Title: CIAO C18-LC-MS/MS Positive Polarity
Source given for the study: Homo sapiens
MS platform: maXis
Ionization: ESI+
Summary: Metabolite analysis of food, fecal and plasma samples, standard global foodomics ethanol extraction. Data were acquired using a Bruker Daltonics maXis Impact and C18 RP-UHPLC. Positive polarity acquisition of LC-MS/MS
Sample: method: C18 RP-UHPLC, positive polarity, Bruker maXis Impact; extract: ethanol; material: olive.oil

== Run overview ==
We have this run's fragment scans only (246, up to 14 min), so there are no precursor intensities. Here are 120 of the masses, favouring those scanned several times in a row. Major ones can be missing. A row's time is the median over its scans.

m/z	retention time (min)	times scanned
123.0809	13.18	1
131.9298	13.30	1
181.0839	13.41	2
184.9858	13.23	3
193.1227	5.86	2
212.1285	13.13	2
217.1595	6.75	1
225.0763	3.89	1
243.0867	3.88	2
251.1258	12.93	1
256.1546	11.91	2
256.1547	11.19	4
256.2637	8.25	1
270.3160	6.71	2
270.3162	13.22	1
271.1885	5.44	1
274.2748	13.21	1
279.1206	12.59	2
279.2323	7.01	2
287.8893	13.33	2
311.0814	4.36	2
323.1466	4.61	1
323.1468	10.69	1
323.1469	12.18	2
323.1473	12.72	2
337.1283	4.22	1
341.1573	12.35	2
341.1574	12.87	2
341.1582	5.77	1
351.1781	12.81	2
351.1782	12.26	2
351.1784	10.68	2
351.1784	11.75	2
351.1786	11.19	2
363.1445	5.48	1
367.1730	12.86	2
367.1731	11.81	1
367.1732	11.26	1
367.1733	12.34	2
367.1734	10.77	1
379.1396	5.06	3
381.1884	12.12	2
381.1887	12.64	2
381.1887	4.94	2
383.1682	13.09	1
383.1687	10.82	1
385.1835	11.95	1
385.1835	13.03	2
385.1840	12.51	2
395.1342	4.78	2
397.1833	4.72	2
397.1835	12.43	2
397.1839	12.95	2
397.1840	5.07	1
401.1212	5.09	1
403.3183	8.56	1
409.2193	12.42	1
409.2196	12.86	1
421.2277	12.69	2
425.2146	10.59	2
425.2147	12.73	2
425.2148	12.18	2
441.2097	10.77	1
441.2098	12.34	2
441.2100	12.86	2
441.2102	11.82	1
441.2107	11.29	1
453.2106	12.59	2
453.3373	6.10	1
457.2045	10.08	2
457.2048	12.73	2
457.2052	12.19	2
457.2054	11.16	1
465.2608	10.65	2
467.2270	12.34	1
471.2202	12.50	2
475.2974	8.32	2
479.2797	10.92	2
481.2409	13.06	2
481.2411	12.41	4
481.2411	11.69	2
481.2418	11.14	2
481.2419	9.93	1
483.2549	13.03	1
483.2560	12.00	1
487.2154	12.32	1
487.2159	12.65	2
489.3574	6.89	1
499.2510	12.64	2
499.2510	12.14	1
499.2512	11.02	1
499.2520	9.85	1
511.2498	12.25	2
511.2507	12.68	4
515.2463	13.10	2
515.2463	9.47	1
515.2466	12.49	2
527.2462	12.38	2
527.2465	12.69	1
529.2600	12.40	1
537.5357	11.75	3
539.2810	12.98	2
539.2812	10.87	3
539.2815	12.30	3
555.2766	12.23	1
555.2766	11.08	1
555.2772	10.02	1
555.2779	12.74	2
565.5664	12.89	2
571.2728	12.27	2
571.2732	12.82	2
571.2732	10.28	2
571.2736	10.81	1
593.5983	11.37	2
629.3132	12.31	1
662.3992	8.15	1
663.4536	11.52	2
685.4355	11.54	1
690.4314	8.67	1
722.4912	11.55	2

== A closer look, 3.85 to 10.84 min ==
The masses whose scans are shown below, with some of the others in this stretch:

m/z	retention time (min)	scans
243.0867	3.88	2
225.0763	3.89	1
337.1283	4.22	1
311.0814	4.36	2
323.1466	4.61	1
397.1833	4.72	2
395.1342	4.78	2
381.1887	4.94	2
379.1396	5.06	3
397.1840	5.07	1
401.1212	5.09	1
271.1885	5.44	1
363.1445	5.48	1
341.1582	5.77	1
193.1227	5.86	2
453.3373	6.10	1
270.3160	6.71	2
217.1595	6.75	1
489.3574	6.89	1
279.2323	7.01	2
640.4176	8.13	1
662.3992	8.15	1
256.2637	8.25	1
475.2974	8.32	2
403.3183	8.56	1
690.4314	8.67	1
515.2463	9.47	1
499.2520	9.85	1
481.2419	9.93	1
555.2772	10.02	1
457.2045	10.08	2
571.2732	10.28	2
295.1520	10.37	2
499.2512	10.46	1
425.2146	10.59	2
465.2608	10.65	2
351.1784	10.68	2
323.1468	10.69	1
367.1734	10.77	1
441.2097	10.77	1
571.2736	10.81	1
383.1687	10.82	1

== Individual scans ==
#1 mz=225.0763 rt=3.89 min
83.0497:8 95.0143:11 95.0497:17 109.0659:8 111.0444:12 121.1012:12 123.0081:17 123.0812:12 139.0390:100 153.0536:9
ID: Likely formula C11H12O5 ([M+H]+, ion C11H13O5+).
Peaks: 83.0497: C5H7O+ loss of C6H6O4; 95.0497: C6H7O+ loss of C5H6O4; 111.0444: C6H7O2+ loss of C5H6O3; 139.0390: C7H7O3+ loss of C4H6O2; 153.0536: C8H9O3+ loss of C3H4O2
Ranked candidates: C=C(C)C(=O)OC1C2CC3C(=O)OC1C3O2 as [M+H]+, p=19%; Elenolic acid, COC(=O)C1=COC(C)C(C=O)C1CC(=O)O as [M+H-H2O]+, p=7%; CC=Cc1cc2c(c(=O)o1)OC(O)C(C)O2 as [M+H]+, p=5%; not listed, p=69%

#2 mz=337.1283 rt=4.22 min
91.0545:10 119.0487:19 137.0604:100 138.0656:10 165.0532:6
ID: Tentative composition C17H21O7+.
Peaks: 91.0545: C7H7+; 119.0487: C8H7O+

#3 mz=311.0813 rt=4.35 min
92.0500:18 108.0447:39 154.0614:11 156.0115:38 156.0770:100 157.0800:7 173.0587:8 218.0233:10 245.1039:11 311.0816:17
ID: Likely Sulfadimethoxine, COc1cc(NS(=O)(=O)c2ccc(N)cc2)nc(OC)n1 (C12H14N4O4S, [M+H]+).
Peaks: 92.0500: C6H6N+ (*c1ccc(N)cc1); 108.0447: C6H6NO+; 154.0614: C6H8N3O2+ (*Nc1cc(OC)nc(OC)n1); 156.0115: C6H6NO2S+ (*S(=O)(=O)c1ccc(N)cc1); 156.0770: C6H10N3O2+ (*Nc1cc(OC)nc(OC)n1); 218.0233: C6H8N3O4S+ (*S(=O)(=O)Nc1cc(OC)nc(OC)n1); 245.1039: C12H13N4O2+ loss of H2O2S; 311.0816: C12H15N4O4S+ (precursor)
Ranked candidates for C12H14N4O4S [M+H]+: Sulfadimethoxine, COc1cc(NS(=O)(=O)c2ccc(N)cc2)nc(OC)n1, p=79%; sulphamoprine, COc1cc(OC)nc(NS(=O)(=O)c2ccc(N)cc2)n1, p=9%; Sulfadoxine, COc1ncnc(NS(=O)(=O)c2ccc(N)cc2)c1OC, p=5%; not listed, p=7%

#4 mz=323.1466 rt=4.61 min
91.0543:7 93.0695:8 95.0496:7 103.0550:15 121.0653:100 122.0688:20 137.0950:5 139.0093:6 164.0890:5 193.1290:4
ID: Fragments with one fitting formula: 103.0550 C8H7+, 95.0496 C6H7O+, 93.0695 C7H9+, 91.0543 C7H7+.

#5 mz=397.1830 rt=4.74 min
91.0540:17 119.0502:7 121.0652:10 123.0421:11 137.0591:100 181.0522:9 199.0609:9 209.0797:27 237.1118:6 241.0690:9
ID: Fragments with one fitting formula: 91.0540 C7H7+. Commonly read as 91.0540 (benzyl or tropylium), though other structures fit.

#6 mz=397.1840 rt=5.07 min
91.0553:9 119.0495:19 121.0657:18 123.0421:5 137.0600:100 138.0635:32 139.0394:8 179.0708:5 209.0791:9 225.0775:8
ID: Fragments with one fitting formula: 139.0394 C7H7O3+, 91.0553 C7H7+.

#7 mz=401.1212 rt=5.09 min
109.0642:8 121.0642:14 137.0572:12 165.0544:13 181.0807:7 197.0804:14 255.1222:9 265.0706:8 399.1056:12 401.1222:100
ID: Likely formula C19H22O8 ([M+Na]+, ion C19H22NaO8+). This ion alone may not settle the call.
Peaks: 109.0642: C7H9O+; 255.1222: C13H19O5+ loss of C6H3NaO3; 265.0706: C13H13O6+ loss of C6H9NaO2; 401.1222: C19H22NaO8+ (precursor)

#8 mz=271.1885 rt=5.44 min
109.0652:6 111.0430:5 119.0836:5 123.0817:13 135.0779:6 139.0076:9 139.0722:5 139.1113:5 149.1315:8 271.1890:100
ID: Tentative composition C15H27O4+. This scan alone may not settle the call.

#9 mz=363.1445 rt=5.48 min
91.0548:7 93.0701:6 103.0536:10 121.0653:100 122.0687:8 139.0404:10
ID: [M+H]+ of C19H22O7; a weak lead is COC(=O)C1=COC(C)C(C=O)C1CC(=O)OCCc1ccc(O)cc1 or something close to it.
Peaks: 91.0548: C7H7+; 93.0701: C7H9+; 103.0536: C8H7+

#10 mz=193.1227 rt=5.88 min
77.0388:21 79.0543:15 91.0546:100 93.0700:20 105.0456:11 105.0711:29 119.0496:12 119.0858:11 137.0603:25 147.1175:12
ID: Tentatively Senkyunolide A, CCCCC1OC(=O)C2=C1CCC=C2 (C12H16O2, [M+H]+).
Peaks: 77.0388: C6H5+ loss of C6H12O2; 79.0543: C6H7+ loss of C6H10O2; 91.0546: C7H7+ loss of C5H10O2; 93.0700: C7H9+ loss of C5H8O2; 119.0496: C8H7O+ loss of C4H10O; 119.0858: C9H11+ loss of C3H6O2; 147.1175: C11H15+ loss of CH2O2
Ranked candidates for C12H16O2 [M+H]+: Senkyunolide A, CCCCC1OC(=O)C2=C1CCC=C2, p=57%; 3-butan-2-yl-4,5-dihydro-3H-2-benzofuran-1-one, CCC(C)C1OC(=O)C2=C1CCC=C2, p=5%; not listed, p=38%

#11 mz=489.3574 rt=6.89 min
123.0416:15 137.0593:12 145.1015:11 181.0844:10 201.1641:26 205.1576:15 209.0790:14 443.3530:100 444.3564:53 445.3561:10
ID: [M+H]+ of C30H48O5; probably euscaphic acid, CC1CCC2(C(=O)O)CCC3(C)C(=CCC4C5(C)CC(O)C(O)C(C)(C)C5CCC43C)C2C1(C)O or a near isomer.
Peaks: 145.1015: C11H13+; 201.1641: C15H21+; 205.1576: C14H21O+; 443.3530: C29H47O3+ loss of CH2O2; 444.3564: C29H48O3+•
Ranked candidates for C30H48O5 [M+H]+: euscaphic acid, CC1CCC2(C(=O)O)CCC3(C)C(=CCC4C5(C)CC(O)C(O)C(C)(C)C5CCC43C)C2C1(C)O, p=46%; Asiatic Acid, CC1CCC2(C(=O)O)CCC3(C)C(=CCC4C5(C)CC(O)C(O)C(C)(CO)C5CCC43C)C2C1C, p=15%; bayogenin, CC1(C)CCC2(C(=O)O)CCC3(C)C(=CCC4C5(C)CC(O)C(O)C(C)(CO)C5CCC43C)C2C1, p=10%; arjunic acid, CC1(C)CCC2(C(=O)O)CCC3(C)C(=CCC4C5(C)CC(O)C(O)C(C)(C)C5CCC43C)C2C1O, p=6%; CC1C2=C3CCC4C5(C)CC(O)C(O)C(C)(C)C5CCC4(C)C3(C)CCC2(C(=O)O)CCC1(C)O, p=4%; not listed, p=19%

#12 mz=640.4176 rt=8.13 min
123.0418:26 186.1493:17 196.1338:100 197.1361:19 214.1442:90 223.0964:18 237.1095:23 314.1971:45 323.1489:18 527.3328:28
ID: Candidate ion formulas, none certain: C33H58N3O9+ 0.08.

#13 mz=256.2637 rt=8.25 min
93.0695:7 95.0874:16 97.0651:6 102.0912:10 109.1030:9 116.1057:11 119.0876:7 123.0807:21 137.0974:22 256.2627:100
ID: Tentative composition C16H34NO+. This scan alone may not settle the call.

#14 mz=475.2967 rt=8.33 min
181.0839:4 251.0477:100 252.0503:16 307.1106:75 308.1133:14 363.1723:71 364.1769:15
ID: Likely formula C28H43O4P ([M+H]+, ion C28H44O4P+). Likely class: Organic phosphoric acids and derivatives.
Peaks: 307.1106: C16H20O4P+ loss of C12H24; 363.1723: C20H28O4P+ loss of C8H16

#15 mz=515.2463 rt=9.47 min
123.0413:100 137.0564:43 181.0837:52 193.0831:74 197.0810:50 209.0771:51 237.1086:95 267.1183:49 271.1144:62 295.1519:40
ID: Likely formula C23H40O11 ([M+Na]+, ion C23H40NaO11+).
Peaks: 271.1144: C11H20NaO6+

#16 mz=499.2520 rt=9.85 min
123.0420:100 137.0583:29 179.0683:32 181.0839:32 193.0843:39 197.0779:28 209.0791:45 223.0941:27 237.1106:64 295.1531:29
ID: Candidate ion formulas, none certain: C23H40NaO10+ 0.15.

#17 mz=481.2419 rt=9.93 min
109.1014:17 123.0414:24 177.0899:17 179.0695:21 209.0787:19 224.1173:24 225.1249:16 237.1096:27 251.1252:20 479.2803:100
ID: Fragments with one fitting formula: 109.1014 C8H13+.

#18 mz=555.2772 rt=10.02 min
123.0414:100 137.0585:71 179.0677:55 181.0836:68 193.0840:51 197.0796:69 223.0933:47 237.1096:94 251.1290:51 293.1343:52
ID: Candidate ion formulas, none certain: C26H44NaO11+ 0.15.

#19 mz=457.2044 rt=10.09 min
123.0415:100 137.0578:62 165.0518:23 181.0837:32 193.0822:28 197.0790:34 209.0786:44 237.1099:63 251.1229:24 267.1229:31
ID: Likely formula C20H34O10 ([M+Na]+, ion C20H34NaO10+).

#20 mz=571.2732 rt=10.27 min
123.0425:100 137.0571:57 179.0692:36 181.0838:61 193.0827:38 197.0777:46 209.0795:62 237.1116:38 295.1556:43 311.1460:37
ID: Candidate ion formulas, none certain: C26H44NaO12+ 0.14.

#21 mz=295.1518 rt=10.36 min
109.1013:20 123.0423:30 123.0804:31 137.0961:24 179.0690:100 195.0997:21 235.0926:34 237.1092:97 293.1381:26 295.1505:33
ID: Tentative composition C14H24NaO5+. This scan alone may not settle the call.
Peaks: 109.1013: C8H13+ loss of C6H11NaO5; 137.0961: C9H13O+ loss of C5H11NaO4; 235.0926: C11H16NaO4+ loss of C3H8O
Ranked candidates for C14H24O5 [M+Na]+: 1,2-bis[(4S)-2,2-dimethyl-1,3-dioxolan-4-yl]but-3-en-2-ol, C=CC(O)(CC1COC(C)(C)O1)C1COC(C)(C)O1, p=10%; not listed, p=90%

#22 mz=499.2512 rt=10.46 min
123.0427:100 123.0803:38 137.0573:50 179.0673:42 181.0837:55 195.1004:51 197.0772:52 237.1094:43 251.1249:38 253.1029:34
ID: Candidate ion formulas, none certain: C23H40NaO10+ 0.16.

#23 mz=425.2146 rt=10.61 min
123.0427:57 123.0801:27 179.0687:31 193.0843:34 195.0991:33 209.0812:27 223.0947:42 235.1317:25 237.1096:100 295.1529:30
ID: Likely formula C20H34O8 ([M+Na]+, ion C20H34NaO8+). This scan alone may not settle the call.

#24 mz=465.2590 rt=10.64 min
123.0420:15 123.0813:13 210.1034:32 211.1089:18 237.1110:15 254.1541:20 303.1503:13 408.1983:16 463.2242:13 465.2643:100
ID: No confident match or formula.

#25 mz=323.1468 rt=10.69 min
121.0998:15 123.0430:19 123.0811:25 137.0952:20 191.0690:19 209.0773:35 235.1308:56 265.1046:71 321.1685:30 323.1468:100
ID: Tentative composition C15H24NaO6+. This scan alone may not settle the call.
Peaks: 137.0952: C9H13O+ loss of C6H11NaO5; 191.0690: C9H12NaO3+ loss of C6H12O3; 265.1046: C12H18NaO5+ loss of C3H6O; 323.1468: C15H24NaO6+ (precursor)

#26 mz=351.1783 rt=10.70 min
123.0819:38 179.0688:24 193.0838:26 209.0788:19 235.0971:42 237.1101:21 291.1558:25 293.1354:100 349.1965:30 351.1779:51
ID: Likely formula C17H28O6 ([M+Na]+, ion C17H28NaO6+).
Peaks: 291.1558: C15H24NaO4+ loss of C2H4O2; 293.1354: C14H22NaO5+ loss of C3H6O; 351.1779: C17H28NaO6+ (precursor)

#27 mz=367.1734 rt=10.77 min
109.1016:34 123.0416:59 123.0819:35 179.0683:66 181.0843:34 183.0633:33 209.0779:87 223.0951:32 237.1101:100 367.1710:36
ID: Tentative composition C17H28NaO7+. The call may need more than this one scan.
Peaks: 109.1016: C8H13+; 183.0633: C7H12NaO4+ loss of C10H16O3; 367.1710: C17H28NaO7+ (precursor)

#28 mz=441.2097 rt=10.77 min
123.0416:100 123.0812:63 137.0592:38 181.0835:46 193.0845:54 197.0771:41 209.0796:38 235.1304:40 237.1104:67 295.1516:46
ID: Likely formula C20H34O9 ([M+Na]+, ion C20H34NaO9+).

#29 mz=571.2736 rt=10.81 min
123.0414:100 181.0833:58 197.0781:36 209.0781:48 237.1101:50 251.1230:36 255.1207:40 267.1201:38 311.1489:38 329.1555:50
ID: No confident match or formula.

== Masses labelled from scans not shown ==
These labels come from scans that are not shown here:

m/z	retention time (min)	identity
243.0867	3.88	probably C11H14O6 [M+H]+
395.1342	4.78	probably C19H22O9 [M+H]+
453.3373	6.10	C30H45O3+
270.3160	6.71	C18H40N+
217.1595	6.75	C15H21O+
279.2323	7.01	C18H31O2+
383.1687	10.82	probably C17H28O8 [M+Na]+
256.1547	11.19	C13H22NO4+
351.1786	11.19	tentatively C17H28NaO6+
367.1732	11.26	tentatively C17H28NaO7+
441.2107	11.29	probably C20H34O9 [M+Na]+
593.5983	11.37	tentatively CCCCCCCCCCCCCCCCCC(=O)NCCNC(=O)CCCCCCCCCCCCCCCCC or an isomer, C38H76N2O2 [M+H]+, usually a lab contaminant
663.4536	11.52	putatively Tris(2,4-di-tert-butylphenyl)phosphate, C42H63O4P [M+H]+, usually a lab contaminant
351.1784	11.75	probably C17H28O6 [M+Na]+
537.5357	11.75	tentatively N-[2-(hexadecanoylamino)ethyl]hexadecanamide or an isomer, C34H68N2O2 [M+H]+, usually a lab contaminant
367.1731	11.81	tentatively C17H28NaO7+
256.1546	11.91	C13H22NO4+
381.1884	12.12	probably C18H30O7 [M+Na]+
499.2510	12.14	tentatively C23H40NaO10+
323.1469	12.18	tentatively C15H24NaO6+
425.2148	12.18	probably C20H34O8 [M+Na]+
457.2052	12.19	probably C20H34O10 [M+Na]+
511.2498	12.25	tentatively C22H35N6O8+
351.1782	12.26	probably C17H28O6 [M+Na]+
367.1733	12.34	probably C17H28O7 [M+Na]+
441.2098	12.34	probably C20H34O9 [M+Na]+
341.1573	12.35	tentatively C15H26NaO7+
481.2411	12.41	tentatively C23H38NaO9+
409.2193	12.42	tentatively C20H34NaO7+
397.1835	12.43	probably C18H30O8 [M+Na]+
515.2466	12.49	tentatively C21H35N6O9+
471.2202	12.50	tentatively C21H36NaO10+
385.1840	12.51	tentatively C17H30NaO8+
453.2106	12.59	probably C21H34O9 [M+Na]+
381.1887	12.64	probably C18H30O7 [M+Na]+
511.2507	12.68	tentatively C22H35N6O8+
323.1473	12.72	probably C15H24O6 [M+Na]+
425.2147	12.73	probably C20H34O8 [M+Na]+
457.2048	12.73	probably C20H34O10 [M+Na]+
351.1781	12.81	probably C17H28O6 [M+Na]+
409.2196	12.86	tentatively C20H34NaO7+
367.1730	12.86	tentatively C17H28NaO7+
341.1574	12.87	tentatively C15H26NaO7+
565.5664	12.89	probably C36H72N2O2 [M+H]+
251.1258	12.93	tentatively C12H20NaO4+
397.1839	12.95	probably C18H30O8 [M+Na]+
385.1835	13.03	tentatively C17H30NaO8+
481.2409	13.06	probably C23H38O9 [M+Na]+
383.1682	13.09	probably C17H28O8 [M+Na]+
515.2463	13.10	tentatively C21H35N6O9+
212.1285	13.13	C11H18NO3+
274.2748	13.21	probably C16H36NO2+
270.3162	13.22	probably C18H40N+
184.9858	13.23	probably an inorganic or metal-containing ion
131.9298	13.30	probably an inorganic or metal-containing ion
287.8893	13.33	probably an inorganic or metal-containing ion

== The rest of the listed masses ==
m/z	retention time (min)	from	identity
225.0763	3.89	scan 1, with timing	probably [M+H-H2O]+ of the molecule that gives 243.0867 (C11H14O6)
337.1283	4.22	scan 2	tentatively C17H21O7+
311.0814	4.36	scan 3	likely Sulfadimethoxine, C12H14N4O4S [M+H]+, often an added standard
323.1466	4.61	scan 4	unknown
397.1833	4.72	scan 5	unknown
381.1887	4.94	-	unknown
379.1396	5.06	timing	probably [M+H]+ of the molecule that gives 401.1212 (C19H22O8)
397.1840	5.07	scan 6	unknown
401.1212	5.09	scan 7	probably C19H22O8 [M+Na]+
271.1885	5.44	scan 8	tentatively C15H27O4+
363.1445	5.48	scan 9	tentatively COC(=O)C1=COC(C)C(C=O)C1CC(=O)OCCc1ccc(O)cc1 or an isomer, C19H22O7 [M+H]+
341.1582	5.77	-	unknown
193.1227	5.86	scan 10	tentatively Senkyunolide A, C12H16O2 [M+H]+
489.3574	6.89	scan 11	likely euscaphic acid or an isomer, C30H48O5 [M+H]+
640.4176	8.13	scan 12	unknown
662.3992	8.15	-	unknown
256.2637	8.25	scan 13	tentatively C16H34NO+
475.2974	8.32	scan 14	probably C28H43O4P [M+H]+
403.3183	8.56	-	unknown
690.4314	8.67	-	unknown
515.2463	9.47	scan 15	probably C23H40O11 [M+Na]+
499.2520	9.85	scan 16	unknown
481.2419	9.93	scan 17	unknown
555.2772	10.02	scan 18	unknown
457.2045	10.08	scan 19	probably C20H34O10 [M+Na]+
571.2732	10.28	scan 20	unknown
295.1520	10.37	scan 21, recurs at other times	tentatively C14H24NaO5+ (perhaps background, or a peak's tail)
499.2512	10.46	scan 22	unknown
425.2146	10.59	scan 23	probably C20H34O8 [M+Na]+
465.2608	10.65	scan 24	unknown
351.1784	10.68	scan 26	probably C17H28O6 [M+Na]+
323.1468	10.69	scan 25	tentatively C15H24NaO6+
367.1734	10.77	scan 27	tentatively C17H28NaO7+
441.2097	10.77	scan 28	probably C20H34O9 [M+Na]+
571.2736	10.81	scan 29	unknown
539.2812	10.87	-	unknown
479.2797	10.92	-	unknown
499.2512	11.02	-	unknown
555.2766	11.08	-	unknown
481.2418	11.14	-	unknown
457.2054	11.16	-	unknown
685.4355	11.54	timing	probably [M+Na]+ of the molecule that gives 663.4536 (putatively Tris(2,4-di-tert-butylphenyl)phosphate), usually a lab contaminant
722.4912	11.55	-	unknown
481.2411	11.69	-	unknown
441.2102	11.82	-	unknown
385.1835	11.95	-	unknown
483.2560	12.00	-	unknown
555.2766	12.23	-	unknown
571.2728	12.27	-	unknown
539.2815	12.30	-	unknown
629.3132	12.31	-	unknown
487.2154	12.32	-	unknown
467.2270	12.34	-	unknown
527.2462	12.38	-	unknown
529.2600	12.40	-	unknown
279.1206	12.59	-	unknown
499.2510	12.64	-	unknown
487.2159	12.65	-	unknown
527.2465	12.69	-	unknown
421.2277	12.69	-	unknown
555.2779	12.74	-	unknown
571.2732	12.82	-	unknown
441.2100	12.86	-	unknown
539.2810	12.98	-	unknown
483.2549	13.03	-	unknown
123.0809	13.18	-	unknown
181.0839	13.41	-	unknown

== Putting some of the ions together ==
- At 3.88 min, 2 masses probably come from one molecule, C11H14O6: 243.0867 [M+H]+ and 225.0763 [M+H-H2O]+.
- At 5.09 min, 2 masses probably come from one molecule, C19H22O8: 401.1212 [M+Na]+ and 379.1396 [M+H]+.
- At 11.52 min, 2 masses probably come from one molecule, putatively Tris(2,4-di-tert-butylphenyl)phosphate (C42H63O4P), usually a lab contaminant: 663.4536 [M+H]+ and 685.4355 [M+Na]+.